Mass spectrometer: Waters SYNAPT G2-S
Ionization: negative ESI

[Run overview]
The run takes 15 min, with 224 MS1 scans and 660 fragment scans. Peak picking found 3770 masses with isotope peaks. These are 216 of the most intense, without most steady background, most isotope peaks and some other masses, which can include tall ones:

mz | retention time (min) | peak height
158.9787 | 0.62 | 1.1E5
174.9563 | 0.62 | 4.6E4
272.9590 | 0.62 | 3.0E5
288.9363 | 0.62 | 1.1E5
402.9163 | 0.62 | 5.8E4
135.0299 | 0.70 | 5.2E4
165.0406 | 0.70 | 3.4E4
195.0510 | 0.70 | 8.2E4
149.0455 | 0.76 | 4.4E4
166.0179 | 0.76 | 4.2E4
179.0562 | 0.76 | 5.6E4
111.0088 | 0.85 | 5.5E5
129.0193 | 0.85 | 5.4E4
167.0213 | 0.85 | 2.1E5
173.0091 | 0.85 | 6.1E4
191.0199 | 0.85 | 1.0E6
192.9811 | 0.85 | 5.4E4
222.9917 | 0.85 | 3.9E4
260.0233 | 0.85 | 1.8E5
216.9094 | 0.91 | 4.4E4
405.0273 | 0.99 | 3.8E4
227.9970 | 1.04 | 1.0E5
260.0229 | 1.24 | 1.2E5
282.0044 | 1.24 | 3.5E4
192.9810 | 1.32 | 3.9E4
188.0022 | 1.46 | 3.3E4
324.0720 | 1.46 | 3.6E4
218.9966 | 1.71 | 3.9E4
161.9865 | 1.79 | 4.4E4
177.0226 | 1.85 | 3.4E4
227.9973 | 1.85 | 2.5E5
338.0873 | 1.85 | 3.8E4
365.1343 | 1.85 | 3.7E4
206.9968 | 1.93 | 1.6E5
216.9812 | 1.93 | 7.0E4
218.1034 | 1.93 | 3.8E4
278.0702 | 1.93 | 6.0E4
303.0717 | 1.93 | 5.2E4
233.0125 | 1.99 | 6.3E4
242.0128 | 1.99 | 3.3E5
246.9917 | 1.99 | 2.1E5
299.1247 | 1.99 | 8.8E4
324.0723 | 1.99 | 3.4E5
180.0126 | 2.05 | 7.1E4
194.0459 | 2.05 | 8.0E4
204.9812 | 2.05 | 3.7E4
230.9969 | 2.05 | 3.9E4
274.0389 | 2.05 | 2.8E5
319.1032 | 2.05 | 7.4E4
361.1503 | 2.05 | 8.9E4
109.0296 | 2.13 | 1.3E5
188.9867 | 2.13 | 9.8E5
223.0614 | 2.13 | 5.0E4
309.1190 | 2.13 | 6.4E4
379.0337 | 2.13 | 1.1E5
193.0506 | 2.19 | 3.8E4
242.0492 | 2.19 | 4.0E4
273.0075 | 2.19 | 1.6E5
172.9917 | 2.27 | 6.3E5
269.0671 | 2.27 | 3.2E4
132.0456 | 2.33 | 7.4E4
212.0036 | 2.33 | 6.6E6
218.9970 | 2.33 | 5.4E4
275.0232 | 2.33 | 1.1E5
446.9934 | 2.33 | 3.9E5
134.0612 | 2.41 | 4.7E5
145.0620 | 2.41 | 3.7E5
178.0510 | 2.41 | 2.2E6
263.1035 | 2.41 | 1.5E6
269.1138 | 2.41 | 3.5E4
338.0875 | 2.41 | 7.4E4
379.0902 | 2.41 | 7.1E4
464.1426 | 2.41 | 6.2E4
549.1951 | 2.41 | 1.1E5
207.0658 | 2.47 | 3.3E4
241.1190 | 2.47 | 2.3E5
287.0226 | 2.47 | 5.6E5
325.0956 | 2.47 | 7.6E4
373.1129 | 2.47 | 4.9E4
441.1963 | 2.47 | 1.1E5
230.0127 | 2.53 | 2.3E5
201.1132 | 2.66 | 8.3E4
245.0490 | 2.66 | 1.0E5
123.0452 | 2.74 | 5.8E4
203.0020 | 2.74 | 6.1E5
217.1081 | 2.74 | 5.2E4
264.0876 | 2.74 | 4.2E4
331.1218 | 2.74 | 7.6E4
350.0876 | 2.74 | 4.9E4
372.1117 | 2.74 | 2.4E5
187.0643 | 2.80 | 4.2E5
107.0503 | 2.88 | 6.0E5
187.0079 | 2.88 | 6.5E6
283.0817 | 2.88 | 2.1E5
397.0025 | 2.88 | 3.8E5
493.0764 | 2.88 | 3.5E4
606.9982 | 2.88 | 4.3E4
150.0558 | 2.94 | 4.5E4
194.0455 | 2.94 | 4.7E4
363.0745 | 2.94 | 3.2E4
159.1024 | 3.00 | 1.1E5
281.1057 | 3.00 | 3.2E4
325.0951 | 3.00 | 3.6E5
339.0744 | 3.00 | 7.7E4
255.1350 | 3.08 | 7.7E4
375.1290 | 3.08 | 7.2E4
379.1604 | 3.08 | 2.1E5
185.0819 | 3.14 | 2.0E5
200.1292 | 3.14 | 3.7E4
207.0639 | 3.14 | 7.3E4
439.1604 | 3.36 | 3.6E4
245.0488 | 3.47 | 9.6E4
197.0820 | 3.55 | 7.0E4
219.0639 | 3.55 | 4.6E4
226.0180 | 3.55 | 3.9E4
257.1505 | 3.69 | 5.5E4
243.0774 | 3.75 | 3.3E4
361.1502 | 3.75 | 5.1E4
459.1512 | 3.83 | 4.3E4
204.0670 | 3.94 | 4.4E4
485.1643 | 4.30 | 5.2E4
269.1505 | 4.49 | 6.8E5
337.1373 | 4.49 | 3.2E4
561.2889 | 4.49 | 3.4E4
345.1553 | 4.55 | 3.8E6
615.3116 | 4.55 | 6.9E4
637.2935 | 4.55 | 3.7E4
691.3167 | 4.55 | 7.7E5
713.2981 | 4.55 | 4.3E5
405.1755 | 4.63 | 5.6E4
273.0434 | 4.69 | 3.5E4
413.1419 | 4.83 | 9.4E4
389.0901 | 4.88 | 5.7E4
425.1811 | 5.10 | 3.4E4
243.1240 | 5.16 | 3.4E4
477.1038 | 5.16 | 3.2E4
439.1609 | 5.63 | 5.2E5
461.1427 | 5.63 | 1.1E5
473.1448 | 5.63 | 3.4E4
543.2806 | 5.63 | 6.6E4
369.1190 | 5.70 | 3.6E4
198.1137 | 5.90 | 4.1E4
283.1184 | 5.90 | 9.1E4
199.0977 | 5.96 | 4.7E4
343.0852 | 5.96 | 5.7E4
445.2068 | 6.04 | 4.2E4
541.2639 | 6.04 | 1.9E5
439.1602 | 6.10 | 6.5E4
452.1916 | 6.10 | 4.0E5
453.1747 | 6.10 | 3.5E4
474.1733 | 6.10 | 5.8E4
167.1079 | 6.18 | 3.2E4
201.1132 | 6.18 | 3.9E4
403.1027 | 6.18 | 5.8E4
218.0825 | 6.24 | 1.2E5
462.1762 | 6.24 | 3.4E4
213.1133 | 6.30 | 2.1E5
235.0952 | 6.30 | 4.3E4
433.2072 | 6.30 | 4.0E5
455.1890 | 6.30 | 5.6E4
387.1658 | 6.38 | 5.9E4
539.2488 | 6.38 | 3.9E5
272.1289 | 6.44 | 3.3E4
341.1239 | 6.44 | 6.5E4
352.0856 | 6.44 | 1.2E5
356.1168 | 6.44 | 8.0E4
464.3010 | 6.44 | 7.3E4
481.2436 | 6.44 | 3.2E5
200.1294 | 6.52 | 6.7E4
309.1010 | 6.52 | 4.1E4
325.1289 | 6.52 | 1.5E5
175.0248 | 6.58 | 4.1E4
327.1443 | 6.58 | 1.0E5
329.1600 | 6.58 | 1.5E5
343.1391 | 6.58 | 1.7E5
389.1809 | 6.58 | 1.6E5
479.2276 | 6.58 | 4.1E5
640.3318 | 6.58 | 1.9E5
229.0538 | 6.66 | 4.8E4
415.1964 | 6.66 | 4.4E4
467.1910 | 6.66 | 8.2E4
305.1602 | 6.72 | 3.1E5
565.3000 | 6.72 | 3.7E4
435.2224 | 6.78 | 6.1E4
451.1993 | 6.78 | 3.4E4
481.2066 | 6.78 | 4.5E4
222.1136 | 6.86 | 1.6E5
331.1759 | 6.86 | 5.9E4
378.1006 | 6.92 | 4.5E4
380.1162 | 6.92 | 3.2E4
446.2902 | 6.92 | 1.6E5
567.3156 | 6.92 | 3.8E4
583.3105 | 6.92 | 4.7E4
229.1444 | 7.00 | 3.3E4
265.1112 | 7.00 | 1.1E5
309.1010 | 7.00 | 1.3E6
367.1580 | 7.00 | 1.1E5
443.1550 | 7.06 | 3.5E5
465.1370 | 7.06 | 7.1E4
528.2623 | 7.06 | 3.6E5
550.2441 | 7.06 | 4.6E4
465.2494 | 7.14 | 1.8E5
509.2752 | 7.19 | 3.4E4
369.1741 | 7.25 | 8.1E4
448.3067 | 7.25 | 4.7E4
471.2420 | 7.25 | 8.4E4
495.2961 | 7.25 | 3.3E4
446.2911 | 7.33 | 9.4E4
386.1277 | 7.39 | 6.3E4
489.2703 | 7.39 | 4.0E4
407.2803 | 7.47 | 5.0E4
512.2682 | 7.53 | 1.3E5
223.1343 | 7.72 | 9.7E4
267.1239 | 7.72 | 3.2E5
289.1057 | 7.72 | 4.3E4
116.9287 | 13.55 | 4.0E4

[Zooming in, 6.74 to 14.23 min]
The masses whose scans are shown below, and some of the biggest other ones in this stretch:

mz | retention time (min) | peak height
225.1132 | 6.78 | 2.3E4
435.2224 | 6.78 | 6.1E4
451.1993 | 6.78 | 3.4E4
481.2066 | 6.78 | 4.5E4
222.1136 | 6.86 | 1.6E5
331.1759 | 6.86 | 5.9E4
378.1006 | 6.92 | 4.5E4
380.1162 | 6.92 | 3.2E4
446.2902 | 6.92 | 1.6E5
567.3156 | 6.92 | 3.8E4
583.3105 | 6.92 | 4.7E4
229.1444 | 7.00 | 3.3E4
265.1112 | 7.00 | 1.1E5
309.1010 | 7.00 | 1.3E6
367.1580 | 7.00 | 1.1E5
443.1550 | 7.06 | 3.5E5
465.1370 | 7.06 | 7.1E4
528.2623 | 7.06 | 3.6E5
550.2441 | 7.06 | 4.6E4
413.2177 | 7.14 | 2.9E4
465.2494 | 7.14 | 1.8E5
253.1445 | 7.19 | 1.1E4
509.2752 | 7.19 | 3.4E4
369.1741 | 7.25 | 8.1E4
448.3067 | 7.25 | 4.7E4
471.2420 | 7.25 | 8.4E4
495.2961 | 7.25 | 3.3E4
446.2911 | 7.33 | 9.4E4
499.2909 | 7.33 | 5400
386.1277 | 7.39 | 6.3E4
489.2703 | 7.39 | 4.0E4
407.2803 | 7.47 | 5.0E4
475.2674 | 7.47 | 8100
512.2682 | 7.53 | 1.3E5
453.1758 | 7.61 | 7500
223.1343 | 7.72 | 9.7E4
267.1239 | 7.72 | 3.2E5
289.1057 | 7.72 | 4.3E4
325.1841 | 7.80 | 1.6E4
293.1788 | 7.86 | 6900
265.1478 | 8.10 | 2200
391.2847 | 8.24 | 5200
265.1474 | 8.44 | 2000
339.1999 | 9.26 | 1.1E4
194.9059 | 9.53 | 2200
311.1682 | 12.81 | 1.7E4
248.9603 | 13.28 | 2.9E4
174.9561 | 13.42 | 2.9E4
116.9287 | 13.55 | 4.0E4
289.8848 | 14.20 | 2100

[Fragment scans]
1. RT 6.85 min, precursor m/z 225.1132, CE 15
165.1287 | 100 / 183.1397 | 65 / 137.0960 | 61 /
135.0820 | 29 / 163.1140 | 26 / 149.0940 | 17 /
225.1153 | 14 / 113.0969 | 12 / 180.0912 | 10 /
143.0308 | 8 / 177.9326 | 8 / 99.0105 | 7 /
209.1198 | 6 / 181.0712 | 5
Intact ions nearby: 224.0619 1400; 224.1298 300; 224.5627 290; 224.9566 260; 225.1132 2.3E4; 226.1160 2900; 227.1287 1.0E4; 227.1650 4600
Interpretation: Composition C12H17O4-; not identified further. Confidence 0.97.
Fragment ions:
  m/z 113.0969 C7H13O-
  m/z 135.0820 C9H11O- (C3H6O3 lost)
  m/z 137.0960 C9H13O- (C3H4O3 lost)
  m/z 163.1140 C11H15O- (CH2O3 lost)
  m/z 225.1153 C12H17O4- (precursor)

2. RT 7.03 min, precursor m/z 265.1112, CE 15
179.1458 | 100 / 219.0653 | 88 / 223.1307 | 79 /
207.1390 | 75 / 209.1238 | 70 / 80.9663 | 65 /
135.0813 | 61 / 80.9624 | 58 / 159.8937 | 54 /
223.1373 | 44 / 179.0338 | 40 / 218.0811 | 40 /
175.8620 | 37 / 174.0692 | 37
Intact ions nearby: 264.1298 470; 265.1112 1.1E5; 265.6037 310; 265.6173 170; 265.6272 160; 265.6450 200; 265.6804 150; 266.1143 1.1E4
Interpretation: Composition C11H21O5S-; not identified further. A better scan would help confirm this. Much of the strong signal is not assigned to this ion.

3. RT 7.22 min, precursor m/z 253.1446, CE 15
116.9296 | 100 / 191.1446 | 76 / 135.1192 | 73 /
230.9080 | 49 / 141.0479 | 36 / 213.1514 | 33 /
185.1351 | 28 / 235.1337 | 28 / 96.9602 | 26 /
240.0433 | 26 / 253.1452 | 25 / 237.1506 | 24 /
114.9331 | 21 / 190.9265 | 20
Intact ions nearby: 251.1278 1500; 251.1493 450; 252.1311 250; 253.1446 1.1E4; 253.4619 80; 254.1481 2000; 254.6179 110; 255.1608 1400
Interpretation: Tentative composition C14H21O4-. A better scan would help confirm this. Much of the strong signal is not assigned to this ion.

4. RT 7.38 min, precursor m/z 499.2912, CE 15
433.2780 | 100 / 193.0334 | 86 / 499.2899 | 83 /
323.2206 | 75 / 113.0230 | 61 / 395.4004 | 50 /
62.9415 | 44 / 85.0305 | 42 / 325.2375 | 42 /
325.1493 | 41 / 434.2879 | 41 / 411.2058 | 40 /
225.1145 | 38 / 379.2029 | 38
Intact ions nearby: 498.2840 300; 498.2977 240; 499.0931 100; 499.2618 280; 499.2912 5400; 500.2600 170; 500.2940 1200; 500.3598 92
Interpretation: Tentative composition C26H43O9-. Another ion of the same compound would help confirm this.

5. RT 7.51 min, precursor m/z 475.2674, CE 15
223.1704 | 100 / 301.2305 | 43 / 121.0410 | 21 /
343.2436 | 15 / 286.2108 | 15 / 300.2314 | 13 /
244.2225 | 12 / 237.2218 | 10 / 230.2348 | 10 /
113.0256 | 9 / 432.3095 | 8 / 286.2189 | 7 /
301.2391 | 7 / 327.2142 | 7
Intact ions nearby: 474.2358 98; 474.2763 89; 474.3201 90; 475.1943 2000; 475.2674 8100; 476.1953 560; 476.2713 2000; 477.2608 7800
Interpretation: Tentative composition C25H40NaO7-. Another ion of the same compound would help confirm this. Confidence 0.53.
Fragment ions:
  m/z 113.0256 C5H5O3-
  m/z 223.1704 C14H23O2-
  m/z 301.2391 C17H33O4-
  m/z 327.2142 C16H32NaO5-

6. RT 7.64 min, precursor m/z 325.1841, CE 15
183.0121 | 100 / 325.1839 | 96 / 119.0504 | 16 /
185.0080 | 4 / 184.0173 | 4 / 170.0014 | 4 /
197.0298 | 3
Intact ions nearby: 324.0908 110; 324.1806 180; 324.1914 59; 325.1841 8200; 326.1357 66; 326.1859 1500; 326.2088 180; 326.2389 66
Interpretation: Likely formula C18H30O3S ([M-H]-, ion C18H29O3S-). Confidence 0.98. Class: Benzene and substituted derivatives.
Fragment ions:
  m/z 119.0504 C8H7O-
  m/z 183.0121 C8H7O3S-
  m/z 325.1839 C18H29O3S- (precursor)
Structure candidates for C18H30O3S [M-H]-, most likely first:
  4-dodecan-6-ylbenzenesulfonic acid, CCCCCCC(CCCCC)c1ccc(S(=O)(=O)O)cc1 (0.24)
  4-dodecan-3-ylbenzenesulfonic acid, CCCCCCCCCC(CC)c1ccc(S(=O)(=O)O)cc1 (0.13)
  4-dodecan-5-ylbenzenesulfonic acid, CCCCCCCC(CCCC)c1ccc(S(=O)(=O)O)cc1 (0.11)
  Dodecylbenzenesulfonic acid, CCCCCCCCCCCCc1ccc(S(=O)(=O)O)cc1 (0.05)
  4-dodecan-4-ylbenzenesulfonic acid, CCCCCCCCC(CCC)c1ccc(S(=O)(=O)O)cc1 (0.04)
  none of these (0.43)

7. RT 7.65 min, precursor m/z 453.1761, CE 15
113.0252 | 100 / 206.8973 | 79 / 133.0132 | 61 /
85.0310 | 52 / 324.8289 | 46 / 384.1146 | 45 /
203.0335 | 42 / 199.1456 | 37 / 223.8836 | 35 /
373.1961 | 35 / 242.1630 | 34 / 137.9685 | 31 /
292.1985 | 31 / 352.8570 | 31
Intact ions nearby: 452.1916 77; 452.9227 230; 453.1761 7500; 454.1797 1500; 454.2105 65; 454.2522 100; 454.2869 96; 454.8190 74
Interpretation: Tentative composition C22H29O10-. Much of the strong signal is not assigned to this ion.

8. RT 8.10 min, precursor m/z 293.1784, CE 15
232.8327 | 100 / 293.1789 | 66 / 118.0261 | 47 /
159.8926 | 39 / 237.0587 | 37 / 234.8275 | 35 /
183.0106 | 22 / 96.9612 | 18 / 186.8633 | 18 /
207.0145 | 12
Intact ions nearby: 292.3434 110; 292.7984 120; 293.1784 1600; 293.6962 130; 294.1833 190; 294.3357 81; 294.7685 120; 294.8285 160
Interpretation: Tentative composition C14H29O4S-. Much of the strong signal is not assigned to this ion.

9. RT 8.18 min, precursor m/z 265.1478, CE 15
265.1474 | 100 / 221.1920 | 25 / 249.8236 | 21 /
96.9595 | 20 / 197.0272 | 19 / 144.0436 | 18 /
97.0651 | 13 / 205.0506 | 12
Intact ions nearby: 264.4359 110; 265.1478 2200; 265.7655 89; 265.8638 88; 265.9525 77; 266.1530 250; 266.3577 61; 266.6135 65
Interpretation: Composition C12H25O4S-; not identified further. A better scan would help confirm this.

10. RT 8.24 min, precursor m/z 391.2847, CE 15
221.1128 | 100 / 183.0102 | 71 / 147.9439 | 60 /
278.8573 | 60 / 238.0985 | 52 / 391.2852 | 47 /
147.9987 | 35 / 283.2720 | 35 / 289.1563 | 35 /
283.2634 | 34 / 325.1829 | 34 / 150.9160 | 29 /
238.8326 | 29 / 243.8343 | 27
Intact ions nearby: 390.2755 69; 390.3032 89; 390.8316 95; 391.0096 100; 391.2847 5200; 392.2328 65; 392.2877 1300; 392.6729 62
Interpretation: Composition C24H39O4-; not identified further. A better scan would help confirm this. Much of the strong signal is not assigned to this ion.

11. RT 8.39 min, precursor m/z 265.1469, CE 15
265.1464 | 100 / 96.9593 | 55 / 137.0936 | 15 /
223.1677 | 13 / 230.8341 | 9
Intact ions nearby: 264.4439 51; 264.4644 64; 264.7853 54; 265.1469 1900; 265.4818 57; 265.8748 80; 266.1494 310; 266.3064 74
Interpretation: Tentative composition C12H25O4S-. A better scan would help confirm this. Confidence 0.88.
Fragment ions:
  m/z 96.9593 HO4S-
  m/z 265.1464 C12H25O4S- (precursor)
Structure candidates for C12H26O4S [M-H]-, most likely first:
  Dodecyl sulfate, CCCCCCCCCCCCOS(=O)(=O)O (0.21)
  dodecan-4-yl hydrogen sulfate, CCCCCCCCC(CCC)OS(=O)(=O)O (0.03)
  none of these (0.76)

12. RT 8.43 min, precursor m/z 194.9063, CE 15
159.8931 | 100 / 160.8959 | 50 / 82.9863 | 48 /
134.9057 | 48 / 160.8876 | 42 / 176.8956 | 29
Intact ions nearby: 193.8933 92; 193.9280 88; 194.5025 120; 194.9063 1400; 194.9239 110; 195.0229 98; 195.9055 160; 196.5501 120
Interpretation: Reads as inorganic or metal-containing ion. Confidence 0.80. The spectrum may be mixed.

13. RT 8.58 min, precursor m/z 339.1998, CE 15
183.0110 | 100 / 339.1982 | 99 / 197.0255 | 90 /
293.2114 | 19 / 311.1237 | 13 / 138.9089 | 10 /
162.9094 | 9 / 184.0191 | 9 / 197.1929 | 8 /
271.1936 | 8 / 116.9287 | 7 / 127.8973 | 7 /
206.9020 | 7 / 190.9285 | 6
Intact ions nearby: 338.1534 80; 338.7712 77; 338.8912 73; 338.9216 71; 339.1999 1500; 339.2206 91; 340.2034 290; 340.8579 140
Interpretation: Likely formula C19H32O3S ([M-H]-, ion C19H31O3S-). Confidence 0.81.
Fragment ions:
  m/z 183.0110 C8H7O3S-
  m/z 197.1929 C13H25O-
  m/z 293.2114 C18H29O3- (CH2S lost)
  m/z 339.1982 C19H31O3S- (precursor)
Structure candidates for C19H32O3S [M-H]-, most likely first:
  4-tridecylbenzenesulfonic acid, CCCCCCCCCCCCCc1ccc(S(=O)(=O)O)cc1 (0.38)
  none of these (0.62)

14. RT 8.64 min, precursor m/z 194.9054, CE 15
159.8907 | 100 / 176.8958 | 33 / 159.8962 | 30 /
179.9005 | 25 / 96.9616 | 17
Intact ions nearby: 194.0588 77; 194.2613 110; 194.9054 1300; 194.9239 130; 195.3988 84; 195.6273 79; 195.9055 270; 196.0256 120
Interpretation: Reads as inorganic or metal-containing ion. Confidence 0.80. The spectrum may be mixed.

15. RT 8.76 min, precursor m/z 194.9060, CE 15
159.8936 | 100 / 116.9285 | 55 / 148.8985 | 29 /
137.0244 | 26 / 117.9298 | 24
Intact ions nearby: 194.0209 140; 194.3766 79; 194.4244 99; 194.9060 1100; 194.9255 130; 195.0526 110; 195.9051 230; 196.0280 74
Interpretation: Reads as inorganic or metal-containing ion. Confidence 0.80. The spectrum may be mixed.

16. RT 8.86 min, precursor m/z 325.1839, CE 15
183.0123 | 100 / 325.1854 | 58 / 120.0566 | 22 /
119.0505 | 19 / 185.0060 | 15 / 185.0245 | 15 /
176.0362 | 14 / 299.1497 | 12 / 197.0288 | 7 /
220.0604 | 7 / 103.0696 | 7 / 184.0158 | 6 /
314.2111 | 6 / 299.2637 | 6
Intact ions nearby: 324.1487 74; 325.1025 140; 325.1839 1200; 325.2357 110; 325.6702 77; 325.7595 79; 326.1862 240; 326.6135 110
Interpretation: Likely formula C18H30O3S ([M-H]-, ion C18H29O3S-). Confidence 0.84. Class: Benzene and substituted derivatives. A better scan would help confirm this. The spectrum may be mixed.
Fragment ions:
  m/z 119.0505 C8H7O-
  m/z 183.0123 C8H7O3S-
  m/z 197.0288 C9H9O3S-
  m/z 325.1854 C18H29O3S- (precursor)
Structure candidates for C18H30O3S [M-H]-, most likely first:
  Dodecylbenzenesulfonic acid, CCCCCCCCCCCCc1ccc(S(=O)(=O)O)cc1 (0.09)
  4-dodecan-3-ylbenzenesulfonic acid, CCCCCCCCCC(CC)c1ccc(S(=O)(=O)O)cc1 (0.04)
  none of these (0.87)

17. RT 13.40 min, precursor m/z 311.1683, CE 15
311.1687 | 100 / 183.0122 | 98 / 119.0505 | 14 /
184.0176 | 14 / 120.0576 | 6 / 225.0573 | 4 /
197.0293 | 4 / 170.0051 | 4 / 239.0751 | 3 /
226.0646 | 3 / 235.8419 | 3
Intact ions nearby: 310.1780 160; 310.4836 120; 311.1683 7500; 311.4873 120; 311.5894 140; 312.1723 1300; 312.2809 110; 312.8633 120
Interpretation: Likely formula C17H28O3S ([M-H]-, ion C17H27O3S-). Confidence 0.94. Class: Benzene and substituted derivatives.
Fragment ions:
  m/z 119.0505 C8H7O-
  m/z 183.0122 C8H7O3S-
  m/z 311.1687 C17H27O3S- (precursor)
Structure candidates for C17H28O3S [M-H]-, most likely first:
  4-undecan-3-ylbenzenesulfonic acid, CCCCCCCCC(CC)c1ccc(S(=O)(=O)O)cc1 (0.13)
  4-undecan-6-ylbenzenesulfonic acid, CCCCCC(CCCCC)c1ccc(S(=O)(=O)O)cc1 (0.11)
  C11-LAS, CCCCCCC(CCCC)c1ccc(S(=O)(=O)O)cc1 (0.07)
  4-undecan-2-ylbenzenesulfonic acid, CCCCCCCCCC(C)c1ccc(S(=O)(=O)O)cc1 (0.07)
  none of these (0.62)

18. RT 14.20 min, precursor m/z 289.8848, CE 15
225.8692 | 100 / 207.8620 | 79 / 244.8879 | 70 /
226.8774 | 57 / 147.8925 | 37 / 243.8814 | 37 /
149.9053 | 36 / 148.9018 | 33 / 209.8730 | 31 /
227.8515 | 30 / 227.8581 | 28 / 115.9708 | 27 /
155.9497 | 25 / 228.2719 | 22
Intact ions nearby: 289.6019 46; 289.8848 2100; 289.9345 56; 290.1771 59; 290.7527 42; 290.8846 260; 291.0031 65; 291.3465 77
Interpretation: Precursor loses CH2O2 to 243.8814, CH2O2 + H2O to 225.8692.

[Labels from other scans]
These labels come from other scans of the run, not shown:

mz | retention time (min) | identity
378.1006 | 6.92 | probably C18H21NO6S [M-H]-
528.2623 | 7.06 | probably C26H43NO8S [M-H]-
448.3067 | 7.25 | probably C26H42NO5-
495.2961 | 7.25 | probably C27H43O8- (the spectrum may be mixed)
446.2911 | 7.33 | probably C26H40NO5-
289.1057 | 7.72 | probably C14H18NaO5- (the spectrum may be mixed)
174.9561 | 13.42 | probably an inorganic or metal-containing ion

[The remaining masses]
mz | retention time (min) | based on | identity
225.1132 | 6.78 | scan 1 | C12H17O4-
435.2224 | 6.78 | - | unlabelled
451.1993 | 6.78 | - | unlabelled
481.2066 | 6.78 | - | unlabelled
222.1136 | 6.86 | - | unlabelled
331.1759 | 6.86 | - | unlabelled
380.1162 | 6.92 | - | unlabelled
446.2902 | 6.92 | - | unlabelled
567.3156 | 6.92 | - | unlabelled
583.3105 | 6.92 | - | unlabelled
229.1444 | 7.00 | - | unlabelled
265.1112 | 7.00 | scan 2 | probably C11H21O5S- (the spectrum may be mixed)
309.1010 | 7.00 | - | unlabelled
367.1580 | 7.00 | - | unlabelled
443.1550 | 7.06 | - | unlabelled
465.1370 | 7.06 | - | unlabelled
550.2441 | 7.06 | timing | probably [M+Na-2H]- of the molecule that gives 528.2623 (C26H43NO8S)
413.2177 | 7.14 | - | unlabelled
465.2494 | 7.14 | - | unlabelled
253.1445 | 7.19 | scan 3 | tentatively C14H21O4- (the spectrum may be mixed)
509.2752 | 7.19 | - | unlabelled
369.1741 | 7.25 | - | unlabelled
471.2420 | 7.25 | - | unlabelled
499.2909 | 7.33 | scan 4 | tentatively C26H43O9-
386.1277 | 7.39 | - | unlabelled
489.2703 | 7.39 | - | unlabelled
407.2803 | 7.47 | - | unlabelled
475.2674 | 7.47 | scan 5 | tentatively C25H40NaO7-
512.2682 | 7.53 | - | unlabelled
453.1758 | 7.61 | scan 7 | tentatively C22H29O10- (the spectrum may be mixed)
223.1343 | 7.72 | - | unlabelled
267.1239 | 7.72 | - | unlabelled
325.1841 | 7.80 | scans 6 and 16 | probably C18H30O3S [M-H]-
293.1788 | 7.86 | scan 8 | tentatively C14H29O4S- (the spectrum may be mixed)
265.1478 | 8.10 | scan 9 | probably C12H25O4S-
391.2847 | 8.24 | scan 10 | probably C24H39O4- (the spectrum may be mixed)
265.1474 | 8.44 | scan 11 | tentatively C12H25O4S-
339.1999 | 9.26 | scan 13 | probably C19H32O3S [M-H]-
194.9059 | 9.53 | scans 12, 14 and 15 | probably an inorganic or metal-containing ion
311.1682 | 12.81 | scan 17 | probably C17H28O3S [M-H]-
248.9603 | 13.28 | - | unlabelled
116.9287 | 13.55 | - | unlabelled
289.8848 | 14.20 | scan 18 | unlabelled

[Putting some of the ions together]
- At 7.06 min, 2 masses probably come from one molecule, C26H43NO8S: 528.2623 [M-H]- and 550.2441 [M+Na-2H]-.